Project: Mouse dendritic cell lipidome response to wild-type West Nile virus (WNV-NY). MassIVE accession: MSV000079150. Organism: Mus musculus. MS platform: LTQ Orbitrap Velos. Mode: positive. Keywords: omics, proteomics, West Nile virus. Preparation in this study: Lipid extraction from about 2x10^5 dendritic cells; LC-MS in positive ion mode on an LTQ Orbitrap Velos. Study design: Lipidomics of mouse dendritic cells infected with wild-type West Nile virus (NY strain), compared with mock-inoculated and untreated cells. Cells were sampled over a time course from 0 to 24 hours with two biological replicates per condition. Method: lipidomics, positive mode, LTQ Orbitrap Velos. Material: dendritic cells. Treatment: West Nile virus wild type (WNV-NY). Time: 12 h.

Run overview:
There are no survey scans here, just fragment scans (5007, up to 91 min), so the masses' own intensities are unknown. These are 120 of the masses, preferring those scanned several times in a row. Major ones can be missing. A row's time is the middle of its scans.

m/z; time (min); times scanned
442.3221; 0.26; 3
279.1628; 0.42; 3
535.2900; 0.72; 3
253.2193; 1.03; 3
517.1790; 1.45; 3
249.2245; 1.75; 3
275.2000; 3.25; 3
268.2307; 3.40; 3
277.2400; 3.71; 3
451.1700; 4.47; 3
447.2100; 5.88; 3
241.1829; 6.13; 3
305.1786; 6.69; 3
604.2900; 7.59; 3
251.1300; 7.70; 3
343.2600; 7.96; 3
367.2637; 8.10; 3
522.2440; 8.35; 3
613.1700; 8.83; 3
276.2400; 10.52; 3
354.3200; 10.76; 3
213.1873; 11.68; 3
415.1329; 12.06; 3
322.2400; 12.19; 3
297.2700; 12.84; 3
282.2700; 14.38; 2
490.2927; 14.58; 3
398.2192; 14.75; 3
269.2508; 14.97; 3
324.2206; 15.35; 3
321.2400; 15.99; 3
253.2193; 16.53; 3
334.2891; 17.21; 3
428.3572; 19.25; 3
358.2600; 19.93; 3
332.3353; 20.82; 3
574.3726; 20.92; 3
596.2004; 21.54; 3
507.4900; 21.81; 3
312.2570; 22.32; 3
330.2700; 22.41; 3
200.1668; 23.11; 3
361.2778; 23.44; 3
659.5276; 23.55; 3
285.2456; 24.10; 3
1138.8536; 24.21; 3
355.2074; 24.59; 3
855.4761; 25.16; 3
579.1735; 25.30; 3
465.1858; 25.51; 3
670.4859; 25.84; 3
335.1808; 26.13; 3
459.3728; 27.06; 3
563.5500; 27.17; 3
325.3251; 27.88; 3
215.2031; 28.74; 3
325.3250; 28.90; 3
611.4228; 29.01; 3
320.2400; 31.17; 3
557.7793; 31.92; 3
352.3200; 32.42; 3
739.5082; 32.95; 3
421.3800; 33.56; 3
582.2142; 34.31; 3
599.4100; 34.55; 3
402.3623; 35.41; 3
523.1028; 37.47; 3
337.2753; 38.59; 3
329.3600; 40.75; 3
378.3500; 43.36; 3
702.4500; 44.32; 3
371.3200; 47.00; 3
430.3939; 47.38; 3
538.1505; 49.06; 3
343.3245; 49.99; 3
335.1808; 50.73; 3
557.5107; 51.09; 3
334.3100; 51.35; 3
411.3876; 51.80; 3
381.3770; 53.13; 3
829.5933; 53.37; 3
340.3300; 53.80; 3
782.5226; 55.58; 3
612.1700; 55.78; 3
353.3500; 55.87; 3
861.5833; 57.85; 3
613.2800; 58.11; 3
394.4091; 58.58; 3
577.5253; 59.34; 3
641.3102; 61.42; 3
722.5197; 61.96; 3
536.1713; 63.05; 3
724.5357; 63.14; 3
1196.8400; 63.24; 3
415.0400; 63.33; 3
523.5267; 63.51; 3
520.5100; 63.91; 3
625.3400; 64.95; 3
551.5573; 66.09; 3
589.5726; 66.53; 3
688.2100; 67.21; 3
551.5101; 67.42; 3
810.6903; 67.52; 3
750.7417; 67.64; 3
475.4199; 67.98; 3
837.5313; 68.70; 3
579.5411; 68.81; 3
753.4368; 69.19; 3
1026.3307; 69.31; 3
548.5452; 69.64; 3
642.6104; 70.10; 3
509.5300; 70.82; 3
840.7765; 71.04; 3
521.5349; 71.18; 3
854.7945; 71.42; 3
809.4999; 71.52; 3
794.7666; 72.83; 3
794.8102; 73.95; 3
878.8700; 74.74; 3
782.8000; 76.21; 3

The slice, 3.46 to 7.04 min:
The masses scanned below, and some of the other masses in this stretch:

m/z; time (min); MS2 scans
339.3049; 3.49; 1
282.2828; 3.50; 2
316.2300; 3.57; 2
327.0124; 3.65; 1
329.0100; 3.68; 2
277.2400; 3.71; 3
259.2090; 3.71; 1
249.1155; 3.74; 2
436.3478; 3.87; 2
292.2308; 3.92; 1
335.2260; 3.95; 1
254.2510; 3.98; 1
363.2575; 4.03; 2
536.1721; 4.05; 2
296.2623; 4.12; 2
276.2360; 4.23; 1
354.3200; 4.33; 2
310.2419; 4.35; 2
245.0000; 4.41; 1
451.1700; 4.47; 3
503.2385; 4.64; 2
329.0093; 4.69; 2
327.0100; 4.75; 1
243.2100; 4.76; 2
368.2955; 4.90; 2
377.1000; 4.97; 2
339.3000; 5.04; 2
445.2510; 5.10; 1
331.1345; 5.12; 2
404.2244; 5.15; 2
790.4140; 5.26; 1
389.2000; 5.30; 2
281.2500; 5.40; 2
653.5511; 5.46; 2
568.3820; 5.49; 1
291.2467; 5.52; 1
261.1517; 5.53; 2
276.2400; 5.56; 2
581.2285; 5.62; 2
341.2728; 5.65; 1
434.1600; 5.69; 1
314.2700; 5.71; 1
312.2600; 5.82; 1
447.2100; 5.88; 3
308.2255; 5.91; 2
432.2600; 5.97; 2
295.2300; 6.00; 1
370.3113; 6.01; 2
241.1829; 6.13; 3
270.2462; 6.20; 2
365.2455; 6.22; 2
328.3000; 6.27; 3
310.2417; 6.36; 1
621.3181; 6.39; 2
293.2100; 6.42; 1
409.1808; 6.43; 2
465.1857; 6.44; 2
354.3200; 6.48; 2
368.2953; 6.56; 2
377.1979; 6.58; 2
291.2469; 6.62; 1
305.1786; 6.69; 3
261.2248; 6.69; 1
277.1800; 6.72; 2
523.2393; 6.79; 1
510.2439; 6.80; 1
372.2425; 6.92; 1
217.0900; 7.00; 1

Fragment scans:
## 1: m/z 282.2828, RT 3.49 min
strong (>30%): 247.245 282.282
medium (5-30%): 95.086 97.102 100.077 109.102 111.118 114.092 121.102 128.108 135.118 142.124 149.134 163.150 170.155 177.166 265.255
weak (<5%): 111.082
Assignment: A weak lead: FA 18:1 amide, C18H35NO, [M+H]+.
Peak assignments:
95.086 = C7H11+
97.102 = C7H13+
100.077 = C5H10NO+
109.102 = C8H13+
111.082 = C7H11O+
111.118 = C8H15+
114.092 = C6H12NO+
121.102 = C9H13+
128.108 = C7H14NO+
135.118 = C10H15+
142.124 = C8H16NO+
149.134 = C11H17+
170.155 = C10H20NO+
247.245 = C18H31+
265.255 = C18H33O+
282.282 = C18H36NO+ (precursor)

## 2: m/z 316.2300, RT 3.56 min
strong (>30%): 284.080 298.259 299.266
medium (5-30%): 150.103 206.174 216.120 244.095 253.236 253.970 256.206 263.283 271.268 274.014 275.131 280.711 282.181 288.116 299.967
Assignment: Tentative composition C18H31NNaO2+. Another ion of the same compound would help confirm this. Some main peaks are unassigned, so the spectrum may be mixed.

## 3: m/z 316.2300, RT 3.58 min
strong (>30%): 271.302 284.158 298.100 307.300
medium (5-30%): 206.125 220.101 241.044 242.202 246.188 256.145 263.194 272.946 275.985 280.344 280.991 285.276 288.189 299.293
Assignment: Tentative composition C18H31NNaO2+. Another ion of the same compound would help confirm this. Some main peaks are unassigned, so the spectrum may be mixed.

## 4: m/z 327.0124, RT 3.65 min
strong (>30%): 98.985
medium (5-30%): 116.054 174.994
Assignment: Tentative composition C9H19Cl3O4P+.

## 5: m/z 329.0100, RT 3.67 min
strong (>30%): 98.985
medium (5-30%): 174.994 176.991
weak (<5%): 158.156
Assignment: Tentative composition C9H19Cl3O4P+. What was isolated is the M+2 isotope of that ion.

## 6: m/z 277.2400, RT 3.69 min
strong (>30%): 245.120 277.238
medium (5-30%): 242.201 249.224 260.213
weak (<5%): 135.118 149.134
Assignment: Tentative composition C18H30NO+. What was isolated is the M+1 isotope of that ion.

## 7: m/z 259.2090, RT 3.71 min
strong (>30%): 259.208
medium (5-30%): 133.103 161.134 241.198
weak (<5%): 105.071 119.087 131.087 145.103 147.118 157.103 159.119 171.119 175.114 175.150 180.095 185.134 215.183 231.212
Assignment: The ion is C18H27O+.
Peak assignments:
105.071 = C8H9+
119.087 = C9H11+
131.087 = C10H11+
133.103 = C10H13+
145.103 = C11H13+
147.118 = C11H15+
157.103 = C12H13+
159.119 = C12H15+
161.134 = C12H17+
171.119 = C13H15+
175.114 = C12H15O+
175.150 = C13H19+
185.134 = C14H17+
215.183 = C16H23+
231.212 = C17H27+
241.198 = C18H25+
259.208 = C18H27O+ (precursor)

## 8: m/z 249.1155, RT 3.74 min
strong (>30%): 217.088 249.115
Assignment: Tentative composition C14H17O4+.
Peak assignments:
217.088 = C13H13O3+
249.115 = C14H17O4+ (precursor)

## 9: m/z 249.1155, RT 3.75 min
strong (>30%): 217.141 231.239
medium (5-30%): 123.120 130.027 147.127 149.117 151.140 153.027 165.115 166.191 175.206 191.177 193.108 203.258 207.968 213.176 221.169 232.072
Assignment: Tentative composition C14H17O4+. This scan alone may not settle the call. Some main peaks are unassigned, so the spectrum may be mixed.

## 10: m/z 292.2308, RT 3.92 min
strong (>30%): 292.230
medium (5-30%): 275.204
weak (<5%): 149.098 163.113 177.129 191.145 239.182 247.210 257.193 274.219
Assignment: The ion is C18H30NO2+.
Peak assignments:
149.098 = C10H13O+
163.113 = C11H15O+
177.129 = C12H17O+
191.145 = C13H19O+
239.182 = C18H23+
247.210 = C17H27O+
257.193 = C18H25O+
274.219 = C18H28NO+
275.204 = C18H27O2+
292.230 = C18H30NO2+ (precursor)

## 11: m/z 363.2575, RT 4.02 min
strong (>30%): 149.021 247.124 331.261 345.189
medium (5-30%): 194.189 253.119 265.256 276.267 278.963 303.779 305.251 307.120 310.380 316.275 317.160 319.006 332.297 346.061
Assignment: Tentative composition C22H35O4+. This scan alone may not settle the call. Some main peaks are unassigned, so the spectrum may be mixed.

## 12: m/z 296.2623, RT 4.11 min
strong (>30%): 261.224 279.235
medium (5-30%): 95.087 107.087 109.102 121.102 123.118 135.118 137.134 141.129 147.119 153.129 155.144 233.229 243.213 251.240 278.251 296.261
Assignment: The ion is C18H34NO2+.
Peak assignments:
95.087 = C7H11+
107.087 = C8H11+
109.102 = C8H13+
121.102 = C9H13+
123.118 = C9H15+
135.118 = C10H15+
137.134 = C10H17+
141.129 = C9H17O+
147.119 = C11H15+
153.129 = C10H17O+
155.144 = C10H19O+
233.229 = C17H29+
243.213 = C18H27+
251.240 = C17H31O+
261.224 = C18H29O+
278.251 = C18H32NO+
279.235 = C18H31O2+
296.261 = C18H34NO2+ (precursor)

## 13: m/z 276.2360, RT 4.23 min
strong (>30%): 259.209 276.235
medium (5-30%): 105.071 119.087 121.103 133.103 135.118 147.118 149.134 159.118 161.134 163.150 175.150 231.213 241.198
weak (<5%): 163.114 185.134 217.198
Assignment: The ion is C18H30NO+.
Peak assignments:
105.071 = C8H9+
119.087 = C9H11+
121.103 = C9H13+
133.103 = C10H13+
135.118 = C10H15+
147.118 = C11H15+
149.134 = C11H17+
159.118 = C12H15+
161.134 = C12H17+
163.114 = C11H15O+
163.150 = C12H19+
175.150 = C13H19+
217.198 = C16H25+
231.213 = C17H27+
241.198 = C18H25+
259.209 = C18H27O+
276.235 = C18H30NO+ (precursor)

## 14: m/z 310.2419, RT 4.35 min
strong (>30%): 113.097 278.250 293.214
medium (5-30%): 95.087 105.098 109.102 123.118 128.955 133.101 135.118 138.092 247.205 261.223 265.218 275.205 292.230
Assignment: The ion is C18H32NO3+.
Peak assignments:
95.087 = C7H11+
109.102 = C8H13+
113.097 = C7H13O+
123.118 = C9H15+
133.101 = C10H13+
135.118 = C10H15+
138.092 = C8H12NO+
265.218 = C17H29O2+
275.205 = C18H27O2+
292.230 = C18H30NO2+
293.214 = C18H29O3+

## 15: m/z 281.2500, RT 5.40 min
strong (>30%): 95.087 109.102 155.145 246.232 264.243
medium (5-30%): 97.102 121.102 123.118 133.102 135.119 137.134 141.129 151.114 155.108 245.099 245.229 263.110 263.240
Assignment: The ion is C18H33O2+.
Peak assignments:
95.087 = C7H11+
97.102 = C7H13+
109.102 = C8H13+
121.102 = C9H13+
123.118 = C9H15+
133.102 = C10H13+
135.119 = C10H15+
137.134 = C10H17+
141.129 = C9H17O+
151.114 = C10H15O+
155.108 = C9H15O2+
155.145 = C10H19O+
245.229 = C18H29+
263.240 = C18H31O+

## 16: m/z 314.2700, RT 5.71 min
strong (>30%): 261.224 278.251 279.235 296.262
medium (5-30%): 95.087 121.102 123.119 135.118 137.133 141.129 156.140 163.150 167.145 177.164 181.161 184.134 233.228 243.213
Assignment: The ion is C18H36NO3+.
Peak assignments:
95.087 = C7H11+
121.102 = C9H13+
123.119 = C9H15+
135.118 = C10H15+
137.133 = C10H17+
141.129 = C9H17O+
156.140 = C9H18NO+
163.150 = C12H19+
167.145 = C11H19O+
181.161 = C12H21O+
184.134 = C10H18NO2+
233.228 = C17H29+
243.213 = C18H27+
261.224 = C18H29O+
278.251 = C18H32NO+
279.235 = C18H31O2+
296.262 = C18H34NO2+

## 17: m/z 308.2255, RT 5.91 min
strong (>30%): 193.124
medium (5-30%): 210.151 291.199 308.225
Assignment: The ion is C18H30NO3+.
Peak assignments:
193.124 = C12H17O2+
210.151 = C12H20NO2+
291.199 = C18H27O3+
308.225 = C18H30NO3+ (precursor)

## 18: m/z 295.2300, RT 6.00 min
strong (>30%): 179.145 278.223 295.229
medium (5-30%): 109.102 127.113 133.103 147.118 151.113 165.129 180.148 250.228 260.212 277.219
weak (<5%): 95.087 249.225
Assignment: Ion C18H31O3+, likely [M+H]+ of C18H30O3; structure open.

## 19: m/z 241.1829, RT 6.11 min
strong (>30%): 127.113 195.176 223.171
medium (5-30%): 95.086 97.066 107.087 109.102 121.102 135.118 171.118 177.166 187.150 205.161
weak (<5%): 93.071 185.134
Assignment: Ion C14H25O3+, likely [M+H]+ of C14H24O3; structure open.
Peak assignments:
93.071 = C7H9+
95.086 = C7H11+
97.066 = C6H9O+
107.087 = C8H11+
109.102 = C8H13+
121.102 = C9H13+
127.113 = C8H15O+
135.118 = C10H15+
171.118 = C13H15+
177.166 = C13H21+
187.150 = C14H19+
195.176 = C13H23O+
205.161 = C14H21O+
223.171 = C14H23O2+

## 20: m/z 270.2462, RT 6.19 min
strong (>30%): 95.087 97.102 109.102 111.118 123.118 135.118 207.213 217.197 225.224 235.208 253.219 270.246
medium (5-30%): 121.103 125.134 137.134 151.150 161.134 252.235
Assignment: The ion is C16H32NO2+.
Peak assignments:
95.087 = C7H11+
97.102 = C7H13+
109.102 = C8H13+
111.118 = C8H15+
121.103 = C9H13+
123.118 = C9H15+
125.134 = C9H17+
135.118 = C10H15+
137.134 = C10H17+
151.150 = C11H19+
207.213 = C15H27+
217.197 = C16H25+
225.224 = C15H29O+
235.208 = C16H27O+
252.235 = C16H30NO+
253.219 = C16H29O2+
270.246 = C16H32NO2+ (precursor)

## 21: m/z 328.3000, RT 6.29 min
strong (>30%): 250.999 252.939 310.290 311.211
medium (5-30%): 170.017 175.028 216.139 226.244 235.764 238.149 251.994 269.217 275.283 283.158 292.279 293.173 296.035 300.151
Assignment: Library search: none. No formula scored well. Mass differences fit H2O to 310.290, 2 H2O to 292.279.

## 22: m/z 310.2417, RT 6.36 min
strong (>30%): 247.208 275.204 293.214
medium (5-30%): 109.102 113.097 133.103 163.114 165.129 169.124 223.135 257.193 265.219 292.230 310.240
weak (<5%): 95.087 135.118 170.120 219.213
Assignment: The ion is C18H32NO3+.
Peak assignments:
95.087 = C7H11+
109.102 = C8H13+
113.097 = C7H13O+
133.103 = C10H13+
135.118 = C10H15+
163.114 = C11H15O+
165.129 = C11H17O+
169.124 = C10H17O2+
170.120 = C9H16NO2+
219.213 = C16H27+
223.135 = C13H19O3+
247.208 = C17H27O+
257.193 = C18H25O+
265.219 = C17H29O2+
275.204 = C18H27O2+
292.230 = C18H30NO2+
293.214 = C18H29O3+
310.240 = C18H32NO3+ (precursor)

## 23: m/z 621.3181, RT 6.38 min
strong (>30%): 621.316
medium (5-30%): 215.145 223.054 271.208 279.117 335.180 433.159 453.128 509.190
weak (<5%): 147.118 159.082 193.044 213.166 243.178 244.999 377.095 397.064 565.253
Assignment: Ion C33H51O7P2+, likely [M+H]+ of C33H50O7P2; structure open. Class: Benzene and substituted derivatives.
Peak assignments:
147.118 = C11H15+
159.082 = C11H11O+
213.166 = C16H21+
215.145 = C15H19O+
243.178 = C17H23O+
244.999 = C5H11O7P2+
271.208 = C19H27O+
377.095 = C15H23O7P2+
397.064 = C17H19O7P2+
433.159 = C19H31O7P2+
453.128 = C21H27O7P2+
509.190 = C25H35O7P2+
565.253 = C29H43O7P2+
621.316 = C33H51O7P2+ (precursor)

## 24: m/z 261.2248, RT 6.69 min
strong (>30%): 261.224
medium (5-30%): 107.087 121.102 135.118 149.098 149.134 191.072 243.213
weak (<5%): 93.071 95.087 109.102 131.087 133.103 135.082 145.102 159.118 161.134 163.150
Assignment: The ion is C18H29O+.
Peak assignments:
93.071 = C7H9+
95.087 = C7H11+
107.087 = C8H11+
109.102 = C8H13+
121.102 = C9H13+
131.087 = C10H11+
133.103 = C10H13+
135.082 = C9H11O+
135.118 = C10H15+
145.102 = C11H13+
149.098 = C10H13O+
149.134 = C11H17+
159.118 = C12H15+
161.134 = C12H17+
163.150 = C12H19+
243.213 = C18H27+
261.224 = C18H29O+ (precursor)

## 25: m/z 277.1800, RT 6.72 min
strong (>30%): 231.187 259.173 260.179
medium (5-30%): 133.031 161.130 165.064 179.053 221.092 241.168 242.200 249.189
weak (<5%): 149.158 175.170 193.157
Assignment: Tentative composition C17H25O3+. This scan alone may not settle the call. Some main peaks are unassigned, so the spectrum may be mixed.

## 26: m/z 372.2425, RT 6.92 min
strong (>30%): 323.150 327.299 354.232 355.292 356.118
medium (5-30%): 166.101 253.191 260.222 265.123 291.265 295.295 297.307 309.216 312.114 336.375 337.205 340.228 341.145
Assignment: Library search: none. No formula scored well. Mass differences fit H2O to 354.232, H2O + NH3 to 337.205.

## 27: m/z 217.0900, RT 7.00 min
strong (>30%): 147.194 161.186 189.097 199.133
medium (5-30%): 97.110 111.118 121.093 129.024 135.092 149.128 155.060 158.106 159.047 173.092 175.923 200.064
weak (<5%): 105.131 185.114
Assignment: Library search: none. No formula scored well. Mass differences fit CO to 189.097. Fragments with one fitting formula: 111.118 C8H15+.

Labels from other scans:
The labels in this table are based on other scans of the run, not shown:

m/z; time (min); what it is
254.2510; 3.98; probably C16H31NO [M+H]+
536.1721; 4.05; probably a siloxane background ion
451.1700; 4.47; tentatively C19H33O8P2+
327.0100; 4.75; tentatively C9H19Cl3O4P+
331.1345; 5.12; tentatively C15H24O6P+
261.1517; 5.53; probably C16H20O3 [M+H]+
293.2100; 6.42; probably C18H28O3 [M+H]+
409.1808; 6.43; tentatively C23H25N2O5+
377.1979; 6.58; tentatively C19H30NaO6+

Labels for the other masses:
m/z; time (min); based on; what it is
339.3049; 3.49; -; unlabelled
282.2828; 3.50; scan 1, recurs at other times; tentatively FA 18:1 amide, C18H35NO [M+H]+, usually a lab contaminant (perhaps background, or a peak's tail)
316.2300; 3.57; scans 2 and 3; tentatively C18H31NNaO2+ (the spectrum may be mixed)
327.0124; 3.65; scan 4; tentatively C9H19Cl3O4P+
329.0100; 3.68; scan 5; perhaps an isotope peak of C9H19Cl3O4P+
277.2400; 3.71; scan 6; perhaps an isotope peak of C18H30NO+
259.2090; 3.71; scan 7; C18H27O+
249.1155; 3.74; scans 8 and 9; tentatively C14H17O4+
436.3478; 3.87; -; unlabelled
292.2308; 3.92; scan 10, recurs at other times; C18H30NO2+ (perhaps background, or a peak's tail)
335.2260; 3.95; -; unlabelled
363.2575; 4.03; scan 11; tentatively C22H35O4+ (the spectrum may be mixed)
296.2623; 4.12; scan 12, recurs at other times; C18H34NO2+ (perhaps background, or a peak's tail)
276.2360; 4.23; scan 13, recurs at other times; C18H30NO+ (perhaps background, or a peak's tail)
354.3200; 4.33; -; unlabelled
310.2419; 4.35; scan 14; C18H32NO3+
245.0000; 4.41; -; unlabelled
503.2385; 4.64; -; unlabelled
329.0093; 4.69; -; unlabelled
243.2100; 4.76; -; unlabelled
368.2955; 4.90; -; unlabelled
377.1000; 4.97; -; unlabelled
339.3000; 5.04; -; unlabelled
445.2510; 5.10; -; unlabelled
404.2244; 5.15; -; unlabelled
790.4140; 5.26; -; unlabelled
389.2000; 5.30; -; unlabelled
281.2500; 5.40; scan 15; C18H33O2+
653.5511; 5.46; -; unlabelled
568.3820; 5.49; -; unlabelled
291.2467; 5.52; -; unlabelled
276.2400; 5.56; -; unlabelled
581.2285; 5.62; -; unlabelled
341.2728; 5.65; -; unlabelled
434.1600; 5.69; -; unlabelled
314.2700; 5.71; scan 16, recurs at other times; C18H36NO3+ (perhaps background, or a peak's tail)
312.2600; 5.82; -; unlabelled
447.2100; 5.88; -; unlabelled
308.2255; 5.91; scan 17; C18H30NO3+
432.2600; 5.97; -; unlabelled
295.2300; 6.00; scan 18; probably C18H30O3 [M+H]+
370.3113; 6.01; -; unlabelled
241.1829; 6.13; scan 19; probably C14H24O3 [M+H]+
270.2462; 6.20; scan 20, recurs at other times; C16H32NO2+ (perhaps background, or a peak's tail)
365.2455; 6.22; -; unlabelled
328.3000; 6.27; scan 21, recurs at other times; unlabelled (perhaps background, or a peak's tail)
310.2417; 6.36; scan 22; C18H32NO3+
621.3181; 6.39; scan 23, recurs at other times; probably C33H50O7P2 [M+H]+ (perhaps background, or a peak's tail)
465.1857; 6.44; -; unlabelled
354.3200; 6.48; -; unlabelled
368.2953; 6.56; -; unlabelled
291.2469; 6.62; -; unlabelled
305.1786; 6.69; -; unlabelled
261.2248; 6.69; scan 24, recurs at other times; C18H29O+ (perhaps background, or a peak's tail)
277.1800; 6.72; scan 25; tentatively C17H25O3+ (the spectrum may be mixed)
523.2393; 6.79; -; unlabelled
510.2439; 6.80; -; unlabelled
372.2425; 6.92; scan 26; unlabelled
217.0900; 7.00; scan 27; unlabelled